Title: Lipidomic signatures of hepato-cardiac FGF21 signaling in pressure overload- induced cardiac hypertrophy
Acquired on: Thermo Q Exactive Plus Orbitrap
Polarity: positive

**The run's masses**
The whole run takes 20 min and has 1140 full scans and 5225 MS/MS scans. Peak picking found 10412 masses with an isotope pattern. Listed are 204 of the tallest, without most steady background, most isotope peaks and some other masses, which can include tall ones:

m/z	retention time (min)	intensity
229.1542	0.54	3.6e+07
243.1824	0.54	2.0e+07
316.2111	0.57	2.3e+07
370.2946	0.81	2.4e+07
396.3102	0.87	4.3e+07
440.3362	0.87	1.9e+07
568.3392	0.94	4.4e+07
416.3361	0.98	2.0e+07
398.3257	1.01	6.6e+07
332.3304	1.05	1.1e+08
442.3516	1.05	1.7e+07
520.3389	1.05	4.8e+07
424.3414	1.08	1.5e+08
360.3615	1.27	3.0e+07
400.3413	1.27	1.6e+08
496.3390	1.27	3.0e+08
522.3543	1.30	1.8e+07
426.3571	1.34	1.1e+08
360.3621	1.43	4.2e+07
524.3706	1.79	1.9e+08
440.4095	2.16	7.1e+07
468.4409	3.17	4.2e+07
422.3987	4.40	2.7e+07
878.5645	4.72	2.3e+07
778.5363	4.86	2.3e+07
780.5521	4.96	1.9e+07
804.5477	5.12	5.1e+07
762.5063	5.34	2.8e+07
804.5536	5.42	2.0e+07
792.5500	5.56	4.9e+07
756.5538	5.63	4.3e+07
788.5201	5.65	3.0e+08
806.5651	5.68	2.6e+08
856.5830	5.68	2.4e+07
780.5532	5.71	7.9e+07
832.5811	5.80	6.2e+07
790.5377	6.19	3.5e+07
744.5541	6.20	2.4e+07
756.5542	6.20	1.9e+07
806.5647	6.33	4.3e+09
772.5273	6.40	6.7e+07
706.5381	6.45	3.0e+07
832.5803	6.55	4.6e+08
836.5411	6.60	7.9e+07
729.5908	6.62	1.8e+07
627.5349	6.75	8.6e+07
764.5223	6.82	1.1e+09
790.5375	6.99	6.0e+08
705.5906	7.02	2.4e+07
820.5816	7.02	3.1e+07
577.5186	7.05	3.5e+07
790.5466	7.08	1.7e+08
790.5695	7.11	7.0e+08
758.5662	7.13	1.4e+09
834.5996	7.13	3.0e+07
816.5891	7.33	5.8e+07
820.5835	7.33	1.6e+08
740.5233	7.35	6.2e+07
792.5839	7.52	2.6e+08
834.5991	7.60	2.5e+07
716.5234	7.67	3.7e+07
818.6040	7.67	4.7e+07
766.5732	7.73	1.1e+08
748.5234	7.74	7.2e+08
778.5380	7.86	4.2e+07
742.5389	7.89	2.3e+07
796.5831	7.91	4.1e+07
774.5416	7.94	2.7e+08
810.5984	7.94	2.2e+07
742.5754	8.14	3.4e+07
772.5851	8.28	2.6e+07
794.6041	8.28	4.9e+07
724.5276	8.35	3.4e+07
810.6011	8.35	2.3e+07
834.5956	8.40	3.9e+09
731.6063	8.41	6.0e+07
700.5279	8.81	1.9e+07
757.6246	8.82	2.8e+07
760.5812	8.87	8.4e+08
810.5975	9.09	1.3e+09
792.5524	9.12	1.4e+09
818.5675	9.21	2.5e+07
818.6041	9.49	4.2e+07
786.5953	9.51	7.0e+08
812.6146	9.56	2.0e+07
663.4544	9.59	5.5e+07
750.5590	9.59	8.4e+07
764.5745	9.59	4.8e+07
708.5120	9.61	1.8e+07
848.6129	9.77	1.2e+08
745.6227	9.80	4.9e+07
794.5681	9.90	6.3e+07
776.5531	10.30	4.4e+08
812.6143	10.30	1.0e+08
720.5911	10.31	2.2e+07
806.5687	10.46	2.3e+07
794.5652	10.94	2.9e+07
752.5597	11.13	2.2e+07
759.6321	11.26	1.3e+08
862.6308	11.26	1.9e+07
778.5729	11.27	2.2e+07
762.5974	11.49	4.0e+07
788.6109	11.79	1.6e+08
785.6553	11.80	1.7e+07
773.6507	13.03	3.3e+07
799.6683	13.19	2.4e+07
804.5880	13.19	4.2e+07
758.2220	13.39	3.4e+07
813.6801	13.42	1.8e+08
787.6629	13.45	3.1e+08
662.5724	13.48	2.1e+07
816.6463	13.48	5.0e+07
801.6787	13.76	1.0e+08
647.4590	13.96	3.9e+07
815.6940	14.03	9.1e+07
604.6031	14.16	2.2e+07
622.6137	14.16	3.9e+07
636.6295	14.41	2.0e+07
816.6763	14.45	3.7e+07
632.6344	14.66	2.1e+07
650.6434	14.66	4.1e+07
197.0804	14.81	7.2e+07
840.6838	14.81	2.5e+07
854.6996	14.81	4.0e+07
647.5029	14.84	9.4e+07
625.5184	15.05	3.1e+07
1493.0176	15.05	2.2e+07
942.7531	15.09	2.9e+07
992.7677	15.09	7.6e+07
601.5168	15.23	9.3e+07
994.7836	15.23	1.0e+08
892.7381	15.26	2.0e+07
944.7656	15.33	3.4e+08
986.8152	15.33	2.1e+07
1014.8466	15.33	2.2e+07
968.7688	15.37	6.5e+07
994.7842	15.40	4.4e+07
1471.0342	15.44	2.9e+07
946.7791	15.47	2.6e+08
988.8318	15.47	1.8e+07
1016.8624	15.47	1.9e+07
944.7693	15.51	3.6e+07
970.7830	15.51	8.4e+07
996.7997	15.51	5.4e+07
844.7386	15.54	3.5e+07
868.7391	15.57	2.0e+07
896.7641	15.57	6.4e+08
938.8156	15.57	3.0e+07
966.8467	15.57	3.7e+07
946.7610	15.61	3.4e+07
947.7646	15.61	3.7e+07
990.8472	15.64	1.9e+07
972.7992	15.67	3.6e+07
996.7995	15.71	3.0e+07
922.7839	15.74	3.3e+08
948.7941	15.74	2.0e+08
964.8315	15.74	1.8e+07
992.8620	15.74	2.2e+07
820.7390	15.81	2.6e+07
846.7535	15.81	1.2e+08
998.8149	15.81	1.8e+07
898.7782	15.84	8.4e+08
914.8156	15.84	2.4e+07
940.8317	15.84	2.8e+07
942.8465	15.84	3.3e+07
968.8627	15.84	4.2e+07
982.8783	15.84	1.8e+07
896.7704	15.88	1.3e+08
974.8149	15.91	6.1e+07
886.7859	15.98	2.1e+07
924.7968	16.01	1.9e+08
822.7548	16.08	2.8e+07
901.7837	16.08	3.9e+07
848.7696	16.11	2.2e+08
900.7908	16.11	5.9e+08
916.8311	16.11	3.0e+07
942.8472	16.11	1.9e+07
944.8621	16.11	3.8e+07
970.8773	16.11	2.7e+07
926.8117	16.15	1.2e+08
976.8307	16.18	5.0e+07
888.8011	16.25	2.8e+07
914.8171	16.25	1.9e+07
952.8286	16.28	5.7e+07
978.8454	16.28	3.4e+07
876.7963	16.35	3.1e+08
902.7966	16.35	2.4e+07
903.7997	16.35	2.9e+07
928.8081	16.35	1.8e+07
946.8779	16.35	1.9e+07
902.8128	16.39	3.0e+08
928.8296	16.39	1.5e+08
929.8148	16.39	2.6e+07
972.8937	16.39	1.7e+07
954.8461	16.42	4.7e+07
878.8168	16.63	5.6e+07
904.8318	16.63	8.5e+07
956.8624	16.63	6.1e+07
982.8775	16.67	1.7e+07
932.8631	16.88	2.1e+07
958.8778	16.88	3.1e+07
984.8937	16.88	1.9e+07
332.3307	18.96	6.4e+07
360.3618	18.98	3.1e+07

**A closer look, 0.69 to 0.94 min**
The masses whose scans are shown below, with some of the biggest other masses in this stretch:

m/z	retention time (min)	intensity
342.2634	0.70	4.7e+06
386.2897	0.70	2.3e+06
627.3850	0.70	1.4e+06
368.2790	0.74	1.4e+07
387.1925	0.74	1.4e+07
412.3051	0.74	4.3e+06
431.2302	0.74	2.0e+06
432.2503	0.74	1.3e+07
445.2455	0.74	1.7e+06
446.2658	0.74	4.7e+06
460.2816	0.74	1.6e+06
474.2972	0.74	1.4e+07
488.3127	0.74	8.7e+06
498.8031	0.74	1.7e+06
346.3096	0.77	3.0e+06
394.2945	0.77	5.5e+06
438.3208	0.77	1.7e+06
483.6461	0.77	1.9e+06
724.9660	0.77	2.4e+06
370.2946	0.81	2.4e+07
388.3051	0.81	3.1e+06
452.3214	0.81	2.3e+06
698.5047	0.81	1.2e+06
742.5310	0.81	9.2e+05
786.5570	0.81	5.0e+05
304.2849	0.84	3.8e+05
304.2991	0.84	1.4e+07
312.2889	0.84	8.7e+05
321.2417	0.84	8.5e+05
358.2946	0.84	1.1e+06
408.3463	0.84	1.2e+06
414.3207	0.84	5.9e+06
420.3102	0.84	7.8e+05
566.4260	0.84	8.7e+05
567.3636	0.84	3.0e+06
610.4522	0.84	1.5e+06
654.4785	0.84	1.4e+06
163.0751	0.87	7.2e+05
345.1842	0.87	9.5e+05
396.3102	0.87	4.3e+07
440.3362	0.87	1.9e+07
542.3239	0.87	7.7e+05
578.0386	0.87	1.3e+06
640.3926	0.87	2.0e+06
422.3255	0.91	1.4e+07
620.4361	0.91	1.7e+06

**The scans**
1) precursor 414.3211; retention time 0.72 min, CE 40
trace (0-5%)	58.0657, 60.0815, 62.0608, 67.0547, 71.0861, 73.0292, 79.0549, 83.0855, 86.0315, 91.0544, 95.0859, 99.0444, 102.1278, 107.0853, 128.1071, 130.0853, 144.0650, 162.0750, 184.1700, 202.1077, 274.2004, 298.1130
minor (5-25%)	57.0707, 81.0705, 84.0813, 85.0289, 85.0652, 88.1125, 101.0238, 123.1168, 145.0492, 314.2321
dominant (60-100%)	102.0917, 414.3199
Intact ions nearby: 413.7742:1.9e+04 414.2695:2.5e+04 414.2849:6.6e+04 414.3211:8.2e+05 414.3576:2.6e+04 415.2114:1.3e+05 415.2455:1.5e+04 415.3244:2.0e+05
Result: Best ion formula, uncertain: C23H44NO5+.
Annotated peaks:
  m/z 57.0707 C4H9+
  m/z 62.0608 C2H8NO+
  m/z 71.0861 C5H11+
  m/z 81.0705 C6H9+
  m/z 84.0813 C5H10N+
  m/z 85.0289 C4H5O2+
  m/z 85.0652 C5H9O+
  m/z 88.1125 C5H14N+
  m/z 101.0238 C4H5O3+
  m/z 102.0917 C5H12NO+
  m/z 123.1168 C9H15+
  m/z 128.1071 C7H14NO+
  m/z 145.0492 C6H9O4+
  m/z 314.2321 C17H32NO4+
  m/z 414.3199 C23H44NO5+ (precursor)

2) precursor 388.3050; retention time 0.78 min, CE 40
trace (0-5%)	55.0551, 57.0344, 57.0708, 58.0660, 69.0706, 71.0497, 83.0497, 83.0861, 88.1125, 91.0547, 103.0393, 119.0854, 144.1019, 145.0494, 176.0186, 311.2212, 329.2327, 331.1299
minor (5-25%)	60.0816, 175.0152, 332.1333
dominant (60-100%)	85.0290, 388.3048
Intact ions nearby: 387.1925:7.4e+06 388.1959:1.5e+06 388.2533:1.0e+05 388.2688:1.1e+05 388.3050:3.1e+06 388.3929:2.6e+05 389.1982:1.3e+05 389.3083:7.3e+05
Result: CAR 14:0;O, C21H41NO5, [M+H]+; acylcarnitine by its class-specific fragments.
Annotated peaks:
  m/z 60.0816 C3H10N+
  m/z 85.0290 C4H5O2+
  m/z 388.3048 C21H42NO5+ (precursor)

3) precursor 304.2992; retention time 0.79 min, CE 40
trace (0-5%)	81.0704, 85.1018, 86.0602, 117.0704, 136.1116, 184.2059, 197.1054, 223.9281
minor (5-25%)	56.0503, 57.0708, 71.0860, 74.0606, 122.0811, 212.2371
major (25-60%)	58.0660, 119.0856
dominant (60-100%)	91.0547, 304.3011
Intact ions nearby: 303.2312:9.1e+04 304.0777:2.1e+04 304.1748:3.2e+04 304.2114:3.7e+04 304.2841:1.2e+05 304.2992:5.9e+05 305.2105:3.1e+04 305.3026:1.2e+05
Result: Benzododecinium, CCCCCCCCCCCC[N+](C)(C)Cc1ccccc1 or a close isomer (C21H38N, [M]+). Class: Benzene and substituted derivatives.
Annotated peaks:
  m/z 56.0503 C3H6N+
  m/z 57.0708 C4H9+
  m/z 58.0660 C3H8N+
  m/z 71.0860 C5H11+
  m/z 91.0547 C7H7+
  m/z 119.0856 C9H11+
  m/z 212.2371 C14H30N+
  m/z 304.3011 C21H38N+ (precursor)

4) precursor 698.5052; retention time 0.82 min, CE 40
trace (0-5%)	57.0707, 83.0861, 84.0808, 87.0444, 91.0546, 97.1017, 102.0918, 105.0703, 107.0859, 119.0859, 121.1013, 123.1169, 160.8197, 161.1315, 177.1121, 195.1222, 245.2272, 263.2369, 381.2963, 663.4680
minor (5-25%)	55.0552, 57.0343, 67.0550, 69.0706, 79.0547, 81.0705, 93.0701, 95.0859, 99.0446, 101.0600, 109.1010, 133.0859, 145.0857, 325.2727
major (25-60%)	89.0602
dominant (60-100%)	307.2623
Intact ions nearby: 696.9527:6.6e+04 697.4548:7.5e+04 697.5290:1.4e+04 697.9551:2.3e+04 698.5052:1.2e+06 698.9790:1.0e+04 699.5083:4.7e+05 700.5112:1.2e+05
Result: Ion C35H72NO12+, likely [M+NH4]+ of C35H68O12; structure open. Class: Fatty Acyls.
Annotated peaks:
  m/z 55.0552 C4H7+
  m/z 57.0343 C3H5O+
  m/z 67.0550 C5H7+
  m/z 69.0706 C5H9+
  m/z 79.0547 C6H7+
  m/z 81.0705 C6H9+
  m/z 83.0861 C6H11+
  m/z 89.0602 C4H9O2+
  m/z 93.0701 C7H9+
  m/z 95.0859 C7H11+
  m/z 99.0446 C5H7O2+
  m/z 101.0600 C5H9O2+
  m/z 109.1010 C8H13+
  m/z 123.1169 C9H15+
  m/z 133.0859 C6H13O3+
  m/z 145.0857 C7H13O3+
  m/z 263.2369 C18H31O+
  m/z 307.2623 C20H35O2+
  m/z 663.4680 C35H67O11+

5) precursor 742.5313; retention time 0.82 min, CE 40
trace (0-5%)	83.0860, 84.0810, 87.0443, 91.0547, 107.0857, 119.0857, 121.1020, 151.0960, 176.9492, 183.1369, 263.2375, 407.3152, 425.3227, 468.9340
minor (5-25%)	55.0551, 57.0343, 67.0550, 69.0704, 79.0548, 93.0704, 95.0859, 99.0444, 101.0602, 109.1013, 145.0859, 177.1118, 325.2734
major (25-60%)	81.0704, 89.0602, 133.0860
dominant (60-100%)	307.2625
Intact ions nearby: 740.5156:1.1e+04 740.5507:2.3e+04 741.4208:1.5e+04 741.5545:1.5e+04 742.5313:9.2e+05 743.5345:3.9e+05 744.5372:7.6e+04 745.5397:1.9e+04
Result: Tentative formulas, best first: C37H76NO13+ 0.51. Top candidate: [M+NH4]+ of C37H72O13. If C37H76NO13+: assigned product ions: 325.2734 C20H37O3+, 307.2625 C20H35O2+, 263.2375 C18H31O+, 177.1118 C8H17O4+, 145.0859 C7H13O3+, 133.0860 C6H13O3+, 109.1013 C8H13+, 107.0857 C8H11+, 101.0602 C5H9O2+, 99.0444 C5H7O2+, 95.0859 C7H11+, 93.0704 C7H9+, 91.0547 C7H7+, 89.0602 C4H9O2+, 87.0443 C4H7O2+, 83.0860 C6H11+, 81.0704 C6H9+, 79.0548 C6H7+, 69.0704 C5H9+, 67.0550 C5H7+, 57.0343 C3H5O+, 55.0551 C4H7+.

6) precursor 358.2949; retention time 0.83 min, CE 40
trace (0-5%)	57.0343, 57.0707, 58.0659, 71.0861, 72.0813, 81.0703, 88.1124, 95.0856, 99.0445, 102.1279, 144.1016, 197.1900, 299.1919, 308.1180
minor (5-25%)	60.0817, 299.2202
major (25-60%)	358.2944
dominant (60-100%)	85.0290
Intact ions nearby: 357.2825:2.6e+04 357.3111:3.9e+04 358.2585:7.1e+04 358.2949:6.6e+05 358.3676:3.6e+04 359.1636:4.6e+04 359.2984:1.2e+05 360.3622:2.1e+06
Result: Level 3: CAR 13:0 | C20H39NO4 | [M+H]+.
Annotated peaks:
  m/z 60.0817 C3H10N+
  m/z 85.0290 C4H5O2+
  m/z 358.2944 C20H40NO4+ (precursor)

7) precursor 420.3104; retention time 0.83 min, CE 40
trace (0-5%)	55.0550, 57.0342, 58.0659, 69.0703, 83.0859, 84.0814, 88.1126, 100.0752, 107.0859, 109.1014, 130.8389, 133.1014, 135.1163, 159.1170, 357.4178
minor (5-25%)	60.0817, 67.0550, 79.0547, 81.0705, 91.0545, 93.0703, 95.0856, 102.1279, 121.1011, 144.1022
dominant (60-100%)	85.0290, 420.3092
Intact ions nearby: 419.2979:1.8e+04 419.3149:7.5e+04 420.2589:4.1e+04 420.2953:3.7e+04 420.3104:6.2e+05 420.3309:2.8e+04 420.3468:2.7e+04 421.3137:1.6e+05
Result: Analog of CAR 18:2; mass difference -4.0313, -H4. So [M+H]+ of C25H41NO4. Suggests four fewer hydrogens (two more double bonds or rings). The link is tentative.
Annotated peaks:
  m/z 55.0550 C4H7+
  m/z 57.0342 C3H5O+
  m/z 60.0817 C3H10N+
  m/z 67.0550 C5H7+
  m/z 69.0703 C5H9+
  m/z 79.0547 C6H7+
  m/z 81.0705 C6H9+
  m/z 83.0859 C6H11+
  m/z 85.0290 C4H5O2+
  m/z 91.0545 C7H7+
  m/z 93.0703 C7H9+
  m/z 95.0856 C7H11+
  m/z 107.0859 C8H11+
  m/z 109.1014 C8H13+
  m/z 121.1011 C9H13+
  m/z 144.1022 C7H14NO2+
  m/z 420.3092 C25H42NO4+ (precursor)

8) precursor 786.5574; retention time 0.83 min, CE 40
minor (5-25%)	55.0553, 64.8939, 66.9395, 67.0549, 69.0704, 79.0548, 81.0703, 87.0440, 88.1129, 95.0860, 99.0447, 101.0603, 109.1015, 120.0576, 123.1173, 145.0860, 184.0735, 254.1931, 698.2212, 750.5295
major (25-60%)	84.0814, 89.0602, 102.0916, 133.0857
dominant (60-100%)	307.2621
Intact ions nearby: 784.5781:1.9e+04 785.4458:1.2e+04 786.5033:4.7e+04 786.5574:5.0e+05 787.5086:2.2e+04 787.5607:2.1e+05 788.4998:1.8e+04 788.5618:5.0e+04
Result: Fragments with one fitting formula: 123.1173 C9H15+, 109.1015 C8H13+, 101.0603 C5H9O2+, 99.0447 C5H7O2+, 95.0860 C7H11+, 89.0602 C4H9O2+, 88.1129 C5H14N+, 87.0440 C4H7O2+, 84.0814 C5H10N+, 81.0703 C6H9+, 79.0548 C6H7+, 69.0704 C5H9+, 67.0549 C5H7+, 55.0553 C4H7+. Possible markers: 89.0602 (polyethylene glycol unit), 84.0814 (lysine or pipecolate immonium).

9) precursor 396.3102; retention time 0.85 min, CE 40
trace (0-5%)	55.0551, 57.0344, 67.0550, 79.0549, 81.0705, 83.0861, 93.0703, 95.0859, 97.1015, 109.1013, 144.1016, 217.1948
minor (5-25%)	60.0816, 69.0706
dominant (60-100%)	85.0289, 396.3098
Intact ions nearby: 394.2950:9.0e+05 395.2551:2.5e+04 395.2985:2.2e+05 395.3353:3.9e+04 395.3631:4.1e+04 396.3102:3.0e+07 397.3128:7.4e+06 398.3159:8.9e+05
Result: CAR 16:2, C23H41NO4, [M+H]+; acylcarnitine by its class-specific fragments.
Annotated peaks:
  m/z 60.0816 C3H10N+
  m/z 69.0706 C5H9+
  m/z 81.0705 C6H9+
  m/z 85.0289 C4H5O2+
  m/z 396.3098 C23H42NO4+ (precursor)

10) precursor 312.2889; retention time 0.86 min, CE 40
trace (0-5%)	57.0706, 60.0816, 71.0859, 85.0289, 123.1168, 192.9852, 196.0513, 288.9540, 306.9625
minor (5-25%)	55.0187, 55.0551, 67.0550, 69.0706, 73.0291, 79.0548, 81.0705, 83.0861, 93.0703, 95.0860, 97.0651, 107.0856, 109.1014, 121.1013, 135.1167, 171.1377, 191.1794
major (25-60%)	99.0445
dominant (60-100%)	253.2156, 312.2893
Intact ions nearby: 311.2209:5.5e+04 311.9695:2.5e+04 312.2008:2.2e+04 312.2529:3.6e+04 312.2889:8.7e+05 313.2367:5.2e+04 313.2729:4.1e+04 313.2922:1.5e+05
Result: Ion C19H38NO2+, likely [M]+ of C19H38NO2; structure open. Class: Organonitrogen compounds.
Annotated peaks:
  m/z 55.0187 C3H3O+
  m/z 55.0551 C4H7+
  m/z 57.0706 C4H9+
  m/z 60.0816 C3H10N+
  m/z 67.0550 C5H7+
  m/z 69.0706 C5H9+
  m/z 73.0291 C3H5O2+
  m/z 79.0548 C6H7+
  m/z 81.0705 C6H9+
  m/z 83.0861 C6H11+
  m/z 85.0289 C4H5O2+
  m/z 93.0703 C7H9+
  m/z 95.0860 C7H11+
  m/z 97.0651 C6H9O+
  m/z 99.0445 C5H7O2+
  m/z 107.0856 C8H11+
  m/z 109.1014 C8H13+
  m/z 121.1013 C9H13+
  m/z 123.1168 C9H15+
  m/z 135.1167 C10H15+
  m/z 171.1377 C10H19O2+
  m/z 253.2156 C16H29O2+
  m/z 312.2893 C19H38NO2+ (precursor)

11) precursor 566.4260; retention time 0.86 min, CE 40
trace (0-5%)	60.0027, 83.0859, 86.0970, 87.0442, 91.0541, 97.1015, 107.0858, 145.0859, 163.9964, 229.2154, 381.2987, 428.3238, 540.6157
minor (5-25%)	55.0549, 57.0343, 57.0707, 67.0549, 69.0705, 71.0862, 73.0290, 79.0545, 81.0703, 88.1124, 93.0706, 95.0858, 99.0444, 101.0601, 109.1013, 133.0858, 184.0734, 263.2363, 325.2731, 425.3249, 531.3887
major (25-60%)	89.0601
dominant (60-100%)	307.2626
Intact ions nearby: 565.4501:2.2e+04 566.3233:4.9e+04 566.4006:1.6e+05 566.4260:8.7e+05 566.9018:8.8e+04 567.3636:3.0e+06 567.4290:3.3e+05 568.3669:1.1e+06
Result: Tentative formulas, best first: C29H60NO9+ 0.49. Fragments with one fitting formula: 109.1013 C8H13+, 99.0444 C5H7O2+, 95.0858 C7H11+, 93.0706 C7H9+, 89.0601 C4H9O2+, 88.1124 C5H14N+, 81.0703 C6H9+, 79.0545 C6H7+, 73.0290 C3H5O2+, 71.0862 C5H11+, 69.0705 C5H9+, 67.0549 C5H7+, 57.0707 C4H9+, 57.0343 C3H5O+, 55.0549 C4H7+. Possible markers: 89.0601 (polyethylene glycol unit).

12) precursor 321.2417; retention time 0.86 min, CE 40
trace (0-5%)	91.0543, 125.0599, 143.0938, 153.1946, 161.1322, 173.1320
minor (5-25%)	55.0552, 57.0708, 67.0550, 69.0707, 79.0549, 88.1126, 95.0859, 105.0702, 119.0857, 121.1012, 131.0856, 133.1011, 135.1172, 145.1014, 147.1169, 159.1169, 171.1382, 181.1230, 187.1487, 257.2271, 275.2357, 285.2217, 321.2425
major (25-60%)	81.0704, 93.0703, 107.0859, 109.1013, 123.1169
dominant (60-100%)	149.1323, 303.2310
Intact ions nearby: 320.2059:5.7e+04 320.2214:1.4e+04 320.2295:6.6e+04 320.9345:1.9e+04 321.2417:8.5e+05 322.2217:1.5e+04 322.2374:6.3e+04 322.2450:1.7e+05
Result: Ion C20H33O3+, likely [M+H]+ of C20H32O3; structure open. Class: Prenol lipids.
Annotated peaks:
  m/z 55.0552 C4H7+
  m/z 57.0708 C4H9+
  m/z 67.0550 C5H7+
  m/z 69.0707 C5H9+
  m/z 79.0549 C6H7+
  m/z 81.0704 C6H9+
  m/z 91.0543 C7H7+
  m/z 93.0703 C7H9+
  m/z 95.0859 C7H11+
  m/z 105.0702 C8H9+
  m/z 107.0859 C8H11+
  m/z 109.1013 C8H13+
  m/z 119.0857 C9H11+
  m/z 121.1012 C9H13+
  m/z 123.1169 C9H15+
  m/z 125.0599 C7H9O2+
  m/z 131.0856 C10H11+
  m/z 133.1011 C10H13+
  m/z 135.1172 C10H15+
  m/z 145.1014 C11H13+
  m/z 147.1169 C11H15+
  m/z 149.1323 C11H17+
  m/z 159.1169 C12H15+
  m/z 161.1322 C12H17+
  m/z 171.1382 C10H19O2+
  m/z 173.1320 C13H17+
  m/z 181.1230 C11H17O2+
  m/z 187.1487 C14H19+
  m/z 257.2271 C19H29+
  m/z 285.2217 C20H29O+
  m/z 303.2310 C20H31O2+
  m/z 321.2425 C20H33O3+ (precursor)

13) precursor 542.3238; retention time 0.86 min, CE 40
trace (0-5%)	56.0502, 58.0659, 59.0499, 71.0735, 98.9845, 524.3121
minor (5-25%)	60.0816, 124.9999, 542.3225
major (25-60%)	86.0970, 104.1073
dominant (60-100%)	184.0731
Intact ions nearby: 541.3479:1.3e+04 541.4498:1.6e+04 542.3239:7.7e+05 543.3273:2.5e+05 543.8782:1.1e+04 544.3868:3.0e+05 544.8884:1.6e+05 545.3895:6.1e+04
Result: [M+H]+ of LPC 20:5, C28H48NO7P (rule-based lipid annotation).
Annotated peaks:
  m/z 60.0816 C3H10N+
  m/z 86.0970 C5H12N+
  m/z 104.1073 C5H14NO+
  m/z 124.9999 C2H6O4P+
  m/z 184.0731 C5H15NO4P+
  m/z 542.3225 C28H49NO7P+ (precursor)

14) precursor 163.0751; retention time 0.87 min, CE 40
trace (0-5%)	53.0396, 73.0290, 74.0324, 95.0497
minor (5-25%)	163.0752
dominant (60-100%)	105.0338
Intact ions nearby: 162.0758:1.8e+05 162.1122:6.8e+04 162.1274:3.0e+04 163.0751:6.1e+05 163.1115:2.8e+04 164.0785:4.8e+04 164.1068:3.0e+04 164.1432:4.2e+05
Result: Ion formula C10H11O2+; adduct and structure open. Class: Benzene and substituted derivatives.
Annotated peaks:
  m/z 105.0338 C7H5O+
  m/z 163.0752 C10H11O2+ (precursor)

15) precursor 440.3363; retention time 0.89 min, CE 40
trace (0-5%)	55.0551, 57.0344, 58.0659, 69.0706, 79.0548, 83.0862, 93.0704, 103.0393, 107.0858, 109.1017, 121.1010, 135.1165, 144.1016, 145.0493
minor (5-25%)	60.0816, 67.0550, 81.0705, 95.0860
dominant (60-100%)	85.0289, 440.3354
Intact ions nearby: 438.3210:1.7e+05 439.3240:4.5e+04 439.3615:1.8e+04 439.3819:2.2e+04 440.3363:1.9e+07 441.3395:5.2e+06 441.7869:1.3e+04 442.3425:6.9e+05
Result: CAR 18:2;O, C25H45NO5, [M+H]+; acylcarnitine by its class-specific fragments.
Annotated peaks:
  m/z 60.0816 C3H10N+
  m/z 67.0550 C5H7+
  m/z 81.0705 C6H9+
  m/z 85.0289 C4H5O2+
  m/z 95.0860 C7H11+
  m/z 144.1016 C7H14NO2+
  m/z 440.3354 C25H46NO5+ (precursor)

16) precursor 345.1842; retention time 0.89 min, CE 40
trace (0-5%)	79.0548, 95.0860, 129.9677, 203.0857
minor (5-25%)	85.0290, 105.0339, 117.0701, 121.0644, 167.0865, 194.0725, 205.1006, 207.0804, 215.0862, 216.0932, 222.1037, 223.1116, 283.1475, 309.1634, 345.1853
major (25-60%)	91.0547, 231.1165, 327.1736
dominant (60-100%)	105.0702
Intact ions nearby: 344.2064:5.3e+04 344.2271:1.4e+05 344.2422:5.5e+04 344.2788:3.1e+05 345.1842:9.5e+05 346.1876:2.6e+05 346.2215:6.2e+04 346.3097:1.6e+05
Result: Ion C24H25O2+, likely [M+H]+ of C24H24O2; structure open.
Annotated peaks:
  m/z 79.0548 C6H7+
  m/z 85.0290 C4H5O2+
  m/z 91.0547 C7H7+
  m/z 95.0860 C7H11+
  m/z 105.0339 C7H5O+
  m/z 105.0702 C8H9+
  m/z 117.0701 C9H9+
  m/z 121.0644 C8H9O+
  m/z 167.0865 C13H11+
  m/z 194.0725 C14H10O+•
  m/z 203.0857 C16H11+
  m/z 207.0804 C15H11O+
  m/z 215.0862 C17H11+
  m/z 216.0932 C17H12+•
  m/z 222.1037 C16H14O+•
  m/z 223.1116 C16H15O+
  m/z 231.1165 C18H15+
  m/z 283.1475 C22H19+
  m/z 309.1634 C24H21+
  m/z 327.1736 C24H23O+
  m/z 345.1853 C24H25O2+ (precursor)

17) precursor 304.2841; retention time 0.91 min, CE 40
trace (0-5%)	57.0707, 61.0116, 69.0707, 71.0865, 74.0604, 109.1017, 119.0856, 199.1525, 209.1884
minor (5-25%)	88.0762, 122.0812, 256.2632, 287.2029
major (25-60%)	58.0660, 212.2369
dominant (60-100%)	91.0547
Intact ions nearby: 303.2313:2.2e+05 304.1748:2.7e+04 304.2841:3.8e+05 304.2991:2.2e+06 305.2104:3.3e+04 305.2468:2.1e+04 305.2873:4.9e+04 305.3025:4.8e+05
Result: Tentative formulas, best first: C17H38NO3+ 0.92. If C17H38NO3+: fragments: 256.2632 C16H34NO+, 212.2369 C14H30N+, 122.0812 C4H12NO3+, 91.0547 C7H7+, 88.0762 C4H10NO+, 58.0660 C3H8N+. The spectrum may be mixed.

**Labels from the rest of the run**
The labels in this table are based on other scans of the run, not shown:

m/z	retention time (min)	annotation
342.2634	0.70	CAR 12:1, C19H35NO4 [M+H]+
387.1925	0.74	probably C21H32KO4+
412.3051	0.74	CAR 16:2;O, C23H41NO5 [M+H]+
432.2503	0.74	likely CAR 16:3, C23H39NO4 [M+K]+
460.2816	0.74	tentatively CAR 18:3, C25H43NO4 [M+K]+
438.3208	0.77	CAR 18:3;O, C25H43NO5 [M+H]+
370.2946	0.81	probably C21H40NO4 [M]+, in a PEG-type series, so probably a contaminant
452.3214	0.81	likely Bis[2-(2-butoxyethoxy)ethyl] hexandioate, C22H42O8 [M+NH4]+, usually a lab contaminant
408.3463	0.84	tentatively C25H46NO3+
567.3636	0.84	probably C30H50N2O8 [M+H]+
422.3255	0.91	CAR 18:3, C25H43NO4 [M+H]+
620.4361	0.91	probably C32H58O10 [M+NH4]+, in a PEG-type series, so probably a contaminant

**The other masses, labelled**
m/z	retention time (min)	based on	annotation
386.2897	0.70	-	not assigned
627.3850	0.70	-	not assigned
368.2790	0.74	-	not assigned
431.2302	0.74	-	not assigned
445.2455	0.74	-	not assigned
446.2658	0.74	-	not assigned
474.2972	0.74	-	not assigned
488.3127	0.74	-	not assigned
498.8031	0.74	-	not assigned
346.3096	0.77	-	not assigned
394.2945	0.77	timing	probably [M+H]+ of the molecule that gives 432.2503 (likely CAR 16:3)
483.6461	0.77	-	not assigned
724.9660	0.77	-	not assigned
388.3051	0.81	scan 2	CAR 14:0;O, C21H41NO5 [M+H]+
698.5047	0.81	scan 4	probably C35H68O12 [M+NH4]+
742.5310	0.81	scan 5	not assigned
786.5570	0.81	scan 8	not assigned
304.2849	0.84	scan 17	not assigned
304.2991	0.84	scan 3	Benzododecinium or an isomer, C21H38N [M]+, usually a lab contaminant
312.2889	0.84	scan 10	probably C19H38NO2 [M]+
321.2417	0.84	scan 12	probably C20H32O3 [M+H]+
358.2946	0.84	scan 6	CAR 13:0, C20H39NO4 [M+H]+
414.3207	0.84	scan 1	tentatively C23H44NO5+, in a PEG-type series, so probably a contaminant
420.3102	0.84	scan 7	probably C25H41NO4 [M+H]+
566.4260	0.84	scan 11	not assigned
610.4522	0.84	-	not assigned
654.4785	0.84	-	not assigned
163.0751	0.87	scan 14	C10H11O2+
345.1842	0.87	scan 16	probably C24H24O2 [M+H]+
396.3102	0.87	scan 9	CAR 16:2, C23H41NO4 [M+H]+
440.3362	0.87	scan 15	CAR 18:2;O, C25H45NO5 [M+H]+
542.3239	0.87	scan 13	LPC 20:5, C28H48NO7P [M+H]+
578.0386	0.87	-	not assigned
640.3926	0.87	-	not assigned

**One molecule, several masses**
- At 0.74 min, 2 masses probably come from one molecule, likely CAR 16:3 (C23H39NO4): 432.2503 [M+K]+ and 394.2945 [M+H]+.